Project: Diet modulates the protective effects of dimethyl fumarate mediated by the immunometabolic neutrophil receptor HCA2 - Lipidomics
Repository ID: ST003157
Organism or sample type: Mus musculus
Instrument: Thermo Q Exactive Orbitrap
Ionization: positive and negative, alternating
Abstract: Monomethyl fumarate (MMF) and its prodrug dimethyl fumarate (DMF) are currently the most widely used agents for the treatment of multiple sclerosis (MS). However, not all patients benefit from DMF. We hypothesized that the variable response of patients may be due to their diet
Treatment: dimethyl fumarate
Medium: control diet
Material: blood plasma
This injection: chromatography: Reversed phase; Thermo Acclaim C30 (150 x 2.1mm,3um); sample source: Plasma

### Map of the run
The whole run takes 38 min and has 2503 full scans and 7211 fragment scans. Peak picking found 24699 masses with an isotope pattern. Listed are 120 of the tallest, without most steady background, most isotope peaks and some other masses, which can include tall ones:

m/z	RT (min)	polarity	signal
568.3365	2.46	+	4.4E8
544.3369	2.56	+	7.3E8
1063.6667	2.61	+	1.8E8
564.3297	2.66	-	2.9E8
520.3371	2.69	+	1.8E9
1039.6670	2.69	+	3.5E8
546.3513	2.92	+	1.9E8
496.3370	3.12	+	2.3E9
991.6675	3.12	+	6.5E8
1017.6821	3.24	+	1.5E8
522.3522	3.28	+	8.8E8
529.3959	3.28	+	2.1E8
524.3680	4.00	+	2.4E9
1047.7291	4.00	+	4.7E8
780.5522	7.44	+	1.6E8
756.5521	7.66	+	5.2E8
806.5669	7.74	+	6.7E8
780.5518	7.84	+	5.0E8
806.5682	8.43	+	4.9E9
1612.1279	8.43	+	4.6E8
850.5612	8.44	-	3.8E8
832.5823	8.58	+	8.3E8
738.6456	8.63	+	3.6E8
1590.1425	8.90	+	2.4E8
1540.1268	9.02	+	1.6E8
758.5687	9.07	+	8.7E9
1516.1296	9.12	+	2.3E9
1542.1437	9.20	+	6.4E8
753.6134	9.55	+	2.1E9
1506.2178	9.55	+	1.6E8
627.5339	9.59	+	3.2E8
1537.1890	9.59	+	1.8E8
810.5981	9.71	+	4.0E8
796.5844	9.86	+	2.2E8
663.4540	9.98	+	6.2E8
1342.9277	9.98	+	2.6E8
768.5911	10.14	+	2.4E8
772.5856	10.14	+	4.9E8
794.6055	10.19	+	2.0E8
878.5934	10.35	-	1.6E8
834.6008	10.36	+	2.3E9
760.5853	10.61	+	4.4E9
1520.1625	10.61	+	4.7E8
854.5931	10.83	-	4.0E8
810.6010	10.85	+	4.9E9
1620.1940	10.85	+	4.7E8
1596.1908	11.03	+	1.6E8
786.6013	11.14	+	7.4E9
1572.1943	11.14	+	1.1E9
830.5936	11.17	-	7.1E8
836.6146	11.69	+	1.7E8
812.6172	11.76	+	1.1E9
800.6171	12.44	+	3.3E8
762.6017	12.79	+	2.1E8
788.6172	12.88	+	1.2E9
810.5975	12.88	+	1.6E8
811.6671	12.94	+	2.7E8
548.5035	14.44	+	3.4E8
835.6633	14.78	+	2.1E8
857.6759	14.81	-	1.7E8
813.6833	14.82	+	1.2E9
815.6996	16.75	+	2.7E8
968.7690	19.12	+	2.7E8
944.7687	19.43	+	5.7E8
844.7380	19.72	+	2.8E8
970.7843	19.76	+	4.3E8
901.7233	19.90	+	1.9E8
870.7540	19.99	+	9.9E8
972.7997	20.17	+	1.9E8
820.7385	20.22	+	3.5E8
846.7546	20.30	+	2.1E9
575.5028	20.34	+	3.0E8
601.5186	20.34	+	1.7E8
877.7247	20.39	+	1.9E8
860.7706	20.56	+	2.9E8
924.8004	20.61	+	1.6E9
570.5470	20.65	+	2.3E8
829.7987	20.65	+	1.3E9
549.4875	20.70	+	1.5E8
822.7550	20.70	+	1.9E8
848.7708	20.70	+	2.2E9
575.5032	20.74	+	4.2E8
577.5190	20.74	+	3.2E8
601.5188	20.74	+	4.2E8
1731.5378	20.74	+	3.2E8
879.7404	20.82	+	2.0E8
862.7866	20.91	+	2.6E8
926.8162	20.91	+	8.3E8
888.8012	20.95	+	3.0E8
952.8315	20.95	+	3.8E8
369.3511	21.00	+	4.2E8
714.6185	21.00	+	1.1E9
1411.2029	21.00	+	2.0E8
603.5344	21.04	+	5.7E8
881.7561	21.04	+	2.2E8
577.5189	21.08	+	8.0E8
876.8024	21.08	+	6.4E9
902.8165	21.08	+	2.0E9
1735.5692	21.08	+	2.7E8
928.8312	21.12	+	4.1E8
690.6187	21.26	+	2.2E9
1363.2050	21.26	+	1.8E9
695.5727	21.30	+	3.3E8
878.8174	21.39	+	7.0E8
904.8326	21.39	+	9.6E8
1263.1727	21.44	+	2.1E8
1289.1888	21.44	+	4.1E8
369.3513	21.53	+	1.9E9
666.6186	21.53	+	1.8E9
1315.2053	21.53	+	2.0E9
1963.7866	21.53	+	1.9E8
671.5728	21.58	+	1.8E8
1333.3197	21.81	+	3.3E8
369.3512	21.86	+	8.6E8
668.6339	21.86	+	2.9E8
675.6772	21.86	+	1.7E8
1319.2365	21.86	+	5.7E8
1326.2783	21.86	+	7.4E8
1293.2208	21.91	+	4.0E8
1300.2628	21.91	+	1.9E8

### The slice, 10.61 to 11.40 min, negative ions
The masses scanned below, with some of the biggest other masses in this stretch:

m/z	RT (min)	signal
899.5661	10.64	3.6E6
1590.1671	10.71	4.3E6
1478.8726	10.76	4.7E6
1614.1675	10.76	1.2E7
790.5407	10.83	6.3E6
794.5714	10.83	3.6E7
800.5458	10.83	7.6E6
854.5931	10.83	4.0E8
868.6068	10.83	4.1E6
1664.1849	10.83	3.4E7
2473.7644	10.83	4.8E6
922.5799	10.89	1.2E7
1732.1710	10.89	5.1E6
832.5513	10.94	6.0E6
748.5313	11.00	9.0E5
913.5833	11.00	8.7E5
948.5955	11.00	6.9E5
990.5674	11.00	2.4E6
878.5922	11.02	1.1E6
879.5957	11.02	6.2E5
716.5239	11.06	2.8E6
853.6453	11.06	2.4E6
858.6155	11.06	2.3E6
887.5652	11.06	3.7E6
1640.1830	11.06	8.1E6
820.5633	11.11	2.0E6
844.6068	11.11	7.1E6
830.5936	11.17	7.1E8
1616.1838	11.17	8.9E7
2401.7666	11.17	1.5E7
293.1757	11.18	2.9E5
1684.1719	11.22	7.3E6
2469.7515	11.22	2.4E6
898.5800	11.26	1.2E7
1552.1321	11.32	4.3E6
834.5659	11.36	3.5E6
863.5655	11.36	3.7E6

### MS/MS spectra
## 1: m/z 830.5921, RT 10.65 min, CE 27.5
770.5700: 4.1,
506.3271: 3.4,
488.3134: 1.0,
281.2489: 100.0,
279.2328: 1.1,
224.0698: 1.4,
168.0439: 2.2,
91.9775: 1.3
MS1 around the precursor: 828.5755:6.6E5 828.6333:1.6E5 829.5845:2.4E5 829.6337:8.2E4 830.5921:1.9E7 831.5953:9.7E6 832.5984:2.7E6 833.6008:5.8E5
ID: Fragments are those of a phosphatidylcholine. Mass fits PC 18:1_18:1, C44H84NO8P, as [M+HCOO]-. Chain lengths come from the fragments; sn-positions and double-bond positions are open.
Annotated peaks: 770.5700 = C43H81NO8P- (C2H4O2 lost); 281.2489 = C18H33O2-

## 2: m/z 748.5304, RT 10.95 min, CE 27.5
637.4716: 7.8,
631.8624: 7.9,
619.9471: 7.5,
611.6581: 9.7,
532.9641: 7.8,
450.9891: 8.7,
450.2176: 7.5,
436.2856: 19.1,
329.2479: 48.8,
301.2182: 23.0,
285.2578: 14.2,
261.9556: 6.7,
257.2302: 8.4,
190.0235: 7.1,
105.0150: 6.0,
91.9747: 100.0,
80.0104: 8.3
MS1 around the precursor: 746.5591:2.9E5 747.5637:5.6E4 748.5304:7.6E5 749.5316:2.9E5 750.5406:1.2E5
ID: The ion is C43H75NO7P-. Likely class: Glycerophospholipids.
Annotated peaks: 436.2856 = C21H43NO6P-; 329.2479 = C22H33O2-; 301.2182 = C20H29O2-; 285.2578 = C21H33-; 257.2302 = C19H29-

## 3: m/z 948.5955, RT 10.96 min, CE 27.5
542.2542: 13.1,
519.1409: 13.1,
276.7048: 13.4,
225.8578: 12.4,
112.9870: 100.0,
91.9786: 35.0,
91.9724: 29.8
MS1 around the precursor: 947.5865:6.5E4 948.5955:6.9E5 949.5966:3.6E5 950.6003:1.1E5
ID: Best ion formula, uncertain: C50H88NNaO12P-. Another ion of the same compound would help confirm this.
Annotated peaks: 112.9870 = C2H2NaO4-

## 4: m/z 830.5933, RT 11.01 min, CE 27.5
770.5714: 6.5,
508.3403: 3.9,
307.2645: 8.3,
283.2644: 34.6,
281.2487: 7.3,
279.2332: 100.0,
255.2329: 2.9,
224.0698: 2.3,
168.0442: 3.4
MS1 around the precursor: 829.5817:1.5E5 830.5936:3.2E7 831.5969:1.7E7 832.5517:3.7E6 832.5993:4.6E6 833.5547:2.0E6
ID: The fragments point to phosphatidylcholine: PC 18:0_18:2, C44H84NO8P, [M+HCOO]-. Chain lengths come from the fragments; sn-positions and double-bond positions are open.
Annotated peaks: 770.5714 = C43H81NO8P- (C2H4O2 lost); 307.2645 = C20H35O2-; 283.2644 = C18H35O2-; 281.2487 = C18H33O2-; 279.2332 = C18H31O2-

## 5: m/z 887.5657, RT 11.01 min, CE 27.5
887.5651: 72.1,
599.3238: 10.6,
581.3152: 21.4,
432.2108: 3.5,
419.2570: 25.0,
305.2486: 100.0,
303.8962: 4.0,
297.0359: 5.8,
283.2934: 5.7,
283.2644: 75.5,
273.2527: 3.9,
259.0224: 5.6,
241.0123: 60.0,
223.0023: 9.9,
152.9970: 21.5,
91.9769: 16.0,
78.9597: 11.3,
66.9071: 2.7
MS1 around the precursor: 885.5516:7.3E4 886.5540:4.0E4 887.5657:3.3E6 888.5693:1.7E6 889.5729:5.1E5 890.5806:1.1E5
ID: Lipid: PI 18:0_20:3 (C47H85O13P, [M-H]-).
Annotated peaks: 887.5651 = precursor; 599.3238 = C27H52O12P-; 419.2570 = C21H40O6P-; 305.2486 = C20H33O2-; 283.2644 = C18H35O2-; 259.0224 = C6H12O9P-; 241.0123 = C6H10O8P-; 223.0023 = C6H8O7P-; 152.9970 = C3H6O5P-; 78.9597 = O3P-

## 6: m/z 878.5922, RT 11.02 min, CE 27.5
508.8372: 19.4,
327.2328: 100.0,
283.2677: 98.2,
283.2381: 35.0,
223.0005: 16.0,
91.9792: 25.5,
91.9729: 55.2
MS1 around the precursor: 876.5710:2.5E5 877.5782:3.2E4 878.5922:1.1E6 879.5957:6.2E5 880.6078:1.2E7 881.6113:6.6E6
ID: Best ion formula, uncertain: C49H85NO10P-. A better scan would help confirm this. Much of the strong signal is not assigned to this ion.

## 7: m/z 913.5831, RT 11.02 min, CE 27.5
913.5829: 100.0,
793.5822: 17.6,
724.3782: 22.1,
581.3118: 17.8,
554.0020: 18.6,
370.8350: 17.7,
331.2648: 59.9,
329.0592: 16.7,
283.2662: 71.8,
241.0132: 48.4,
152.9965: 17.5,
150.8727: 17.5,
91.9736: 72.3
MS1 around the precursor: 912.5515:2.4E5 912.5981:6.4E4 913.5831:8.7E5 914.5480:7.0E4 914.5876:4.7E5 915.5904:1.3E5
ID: The fragments point to phosphatidylinositol: PI 18:0_22:4, C49H87O13P, [M-H]-.
Annotated peaks: 913.5829 = precursor; 581.3118 = C27H50O11P-; 331.2648 = C22H35O2-; 329.0592 = C17H14O5P-; 283.2662 = C18H35O2-; 152.9965 = C3H6O5P-

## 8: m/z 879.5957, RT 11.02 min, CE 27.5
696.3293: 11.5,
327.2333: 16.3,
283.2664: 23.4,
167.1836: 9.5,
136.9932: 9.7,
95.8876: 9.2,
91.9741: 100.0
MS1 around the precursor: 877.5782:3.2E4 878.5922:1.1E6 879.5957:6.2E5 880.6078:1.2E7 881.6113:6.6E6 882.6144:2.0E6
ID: Best ion formula, uncertain: C49H85NO10P-. The selected precursor is its M+1 isotope peak.

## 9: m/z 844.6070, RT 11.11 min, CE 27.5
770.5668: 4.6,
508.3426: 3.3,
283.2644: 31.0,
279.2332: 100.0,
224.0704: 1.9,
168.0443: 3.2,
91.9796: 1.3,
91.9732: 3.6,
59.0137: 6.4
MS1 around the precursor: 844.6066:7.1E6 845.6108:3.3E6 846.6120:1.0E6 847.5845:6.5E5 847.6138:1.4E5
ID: Lipid: PC 18:0_18:2 (C44H84NO8P, [M+CH3COO]-).
Annotated peaks: 283.2644 = C18H35O2-; 279.2332 = C18H31O2-; 59.0137 = C2H3O2-

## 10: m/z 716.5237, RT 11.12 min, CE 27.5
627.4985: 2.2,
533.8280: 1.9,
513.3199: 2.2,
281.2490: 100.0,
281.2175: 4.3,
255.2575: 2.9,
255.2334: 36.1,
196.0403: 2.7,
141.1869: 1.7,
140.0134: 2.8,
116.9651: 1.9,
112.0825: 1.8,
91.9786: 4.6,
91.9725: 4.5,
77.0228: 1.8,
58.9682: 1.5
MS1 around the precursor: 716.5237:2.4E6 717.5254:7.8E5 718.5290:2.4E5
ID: Fragments are those of a phosphatidylethanolamine. Mass fits PE 16:0_18:1, C39H76NO8P, as [M-H]-. Chain lengths come from the fragments; sn-positions and double-bond positions are open.
Annotated peaks: 281.2490 = C18H33O2-; 255.2334 = C16H31O2-

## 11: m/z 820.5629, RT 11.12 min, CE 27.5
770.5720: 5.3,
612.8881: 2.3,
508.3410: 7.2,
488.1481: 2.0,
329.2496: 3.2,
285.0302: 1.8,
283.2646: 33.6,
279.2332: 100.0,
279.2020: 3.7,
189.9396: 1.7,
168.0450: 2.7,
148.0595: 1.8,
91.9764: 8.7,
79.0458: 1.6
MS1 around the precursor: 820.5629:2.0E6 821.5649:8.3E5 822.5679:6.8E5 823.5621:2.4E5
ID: This mass peaks at the same time as that of scan 1, and together they fit one molecule, C44H84NO8P, as [M+HCOO]- there and [M+Cl]- here. Tentatively the lipid PC 36:2 (C44H84NO8P, [M+Cl]-).
Annotated peaks: 283.2646 = C18H35O2-; 279.2332 = C18H31O2-

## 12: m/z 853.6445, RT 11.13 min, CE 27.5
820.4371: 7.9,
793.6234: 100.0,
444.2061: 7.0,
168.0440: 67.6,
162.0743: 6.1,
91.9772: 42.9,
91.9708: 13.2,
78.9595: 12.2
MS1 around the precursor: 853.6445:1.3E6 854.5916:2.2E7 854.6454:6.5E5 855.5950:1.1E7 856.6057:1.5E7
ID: Probably SM 42:4;O2, C47H89N2O6P, as [M+HCOO]-.
Annotated peaks: 793.6234 = C46H86N2O6P- (C2H4O2 lost); 168.0440 = C4H11NO4P-; 78.9595 = O3P-

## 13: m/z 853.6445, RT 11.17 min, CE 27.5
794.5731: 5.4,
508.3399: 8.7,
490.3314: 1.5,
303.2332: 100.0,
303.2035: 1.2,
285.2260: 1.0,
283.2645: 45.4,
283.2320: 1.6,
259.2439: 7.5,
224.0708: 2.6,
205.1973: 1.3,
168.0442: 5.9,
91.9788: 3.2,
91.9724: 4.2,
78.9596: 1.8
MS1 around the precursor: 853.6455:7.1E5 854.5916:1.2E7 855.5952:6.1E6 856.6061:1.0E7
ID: Probably SM 42:4;O2, C47H89N2O6P, as [M+HCOO]-. A better scan would help confirm this.
Annotated peaks: 794.5731 = C45H81NO8P- (C3H9N lost); 508.3399 = C25H51NO7P-; 303.2332 = C20H31O2-; 283.2645 = C18H35O2-; 259.2439 = C19H31-; 168.0442 = C4H11NO4P-

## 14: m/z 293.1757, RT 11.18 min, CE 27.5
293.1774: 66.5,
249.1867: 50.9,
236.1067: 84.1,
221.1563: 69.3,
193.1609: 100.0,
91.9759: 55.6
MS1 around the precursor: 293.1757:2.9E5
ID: Ion C17H25O4-, likely [M-H]- of C17H26O4; structure open.
Annotated peaks: 293.1774 = precursor; 249.1867 = C16H25O2- (CO2 lost); 236.1067 = C13H16O4-•; 221.1563 = C14H21O2- (C3H4O2 lost); 193.1609 = C13H21O-

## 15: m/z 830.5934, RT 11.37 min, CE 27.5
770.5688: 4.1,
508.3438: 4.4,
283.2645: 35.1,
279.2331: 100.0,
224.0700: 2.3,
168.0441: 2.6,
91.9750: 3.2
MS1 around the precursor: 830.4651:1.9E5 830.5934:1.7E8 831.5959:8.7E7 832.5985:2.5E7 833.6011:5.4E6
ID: This mass peaks at the same time as that of scan 9, and the two masses fit one molecule, C44H84NO8P, as [M+CH3COO]- there and [M+HCOO]- here. Lipid: PC 18:0_18:2 (C44H84NO8P, [M+HCOO]-). Double-bond positions are not determined.
Annotated peaks: 770.5688 = C43H81NO8P- (C2H4O2 lost); 508.3438 = C25H51NO7P-; 283.2645 = C18H35O2-; 279.2331 = C18H31O2-

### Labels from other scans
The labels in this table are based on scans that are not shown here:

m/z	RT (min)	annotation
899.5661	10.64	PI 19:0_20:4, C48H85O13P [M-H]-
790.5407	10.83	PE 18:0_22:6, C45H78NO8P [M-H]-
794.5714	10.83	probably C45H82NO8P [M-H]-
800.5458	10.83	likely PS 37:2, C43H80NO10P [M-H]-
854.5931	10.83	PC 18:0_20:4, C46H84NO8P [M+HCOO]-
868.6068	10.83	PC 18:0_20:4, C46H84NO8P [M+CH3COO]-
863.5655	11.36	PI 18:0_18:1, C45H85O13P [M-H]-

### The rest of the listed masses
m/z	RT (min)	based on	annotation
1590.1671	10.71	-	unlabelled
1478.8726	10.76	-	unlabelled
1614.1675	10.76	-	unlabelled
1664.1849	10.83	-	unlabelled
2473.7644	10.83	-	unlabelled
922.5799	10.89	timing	probably [M+HCOO+HCOONa]- of the molecule that gives 854.5931 (PC 18:0_20:4)
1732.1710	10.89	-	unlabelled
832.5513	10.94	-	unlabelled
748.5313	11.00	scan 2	C43H75NO7P-
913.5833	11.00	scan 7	PI 18:0_22:4, C49H87O13P [M-H]-
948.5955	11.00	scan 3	tentatively C50H88NNaO12P-
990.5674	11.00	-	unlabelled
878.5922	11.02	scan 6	tentatively C49H85NO10P- (the spectrum may be mixed)
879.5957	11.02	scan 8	perhaps an isotope peak of C49H85NO10P-
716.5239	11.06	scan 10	PE 16:0_18:1, C39H76NO8P [M-H]-
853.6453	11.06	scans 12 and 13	likely SM 42:4;O2, C47H89N2O6P [M+HCOO]-
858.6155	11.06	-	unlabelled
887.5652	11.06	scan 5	PI 18:0_20:3, C47H85O13P [M-H]-
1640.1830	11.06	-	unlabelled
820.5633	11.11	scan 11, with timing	probably [M+Cl]- of the molecule that gives 830.5936 (PC 18:1_18:1)
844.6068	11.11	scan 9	PC 18:0_18:2, C44H84NO8P [M+CH3COO]-
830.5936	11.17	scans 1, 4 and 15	PC 18:1_18:1, C44H84NO8P [M+HCOO]-
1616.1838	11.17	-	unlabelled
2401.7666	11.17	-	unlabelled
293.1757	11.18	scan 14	probably C17H26O4 [M-H]-
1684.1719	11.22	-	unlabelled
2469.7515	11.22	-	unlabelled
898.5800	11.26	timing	probably [M+HCOO+HCOONa]- of the molecule that gives 830.5936 (PC 18:1_18:1)
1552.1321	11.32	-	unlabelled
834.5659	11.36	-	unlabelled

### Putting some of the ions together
- At 10.83 min, 2 masses probably come from one molecule, PC 18:0_20:4 (C46H84NO8P): 854.5931 [M+HCOO]- and 922.5799 [M+HCOO+HCOONa]-.
- At 11.17 min, 3 masses probably come from one molecule, PC 18:1_18:1 (C44H84NO8P): 830.5936 [M+HCOO]-, 820.5633 [M+Cl]- and 898.5800 [M+HCOO+HCOONa]-.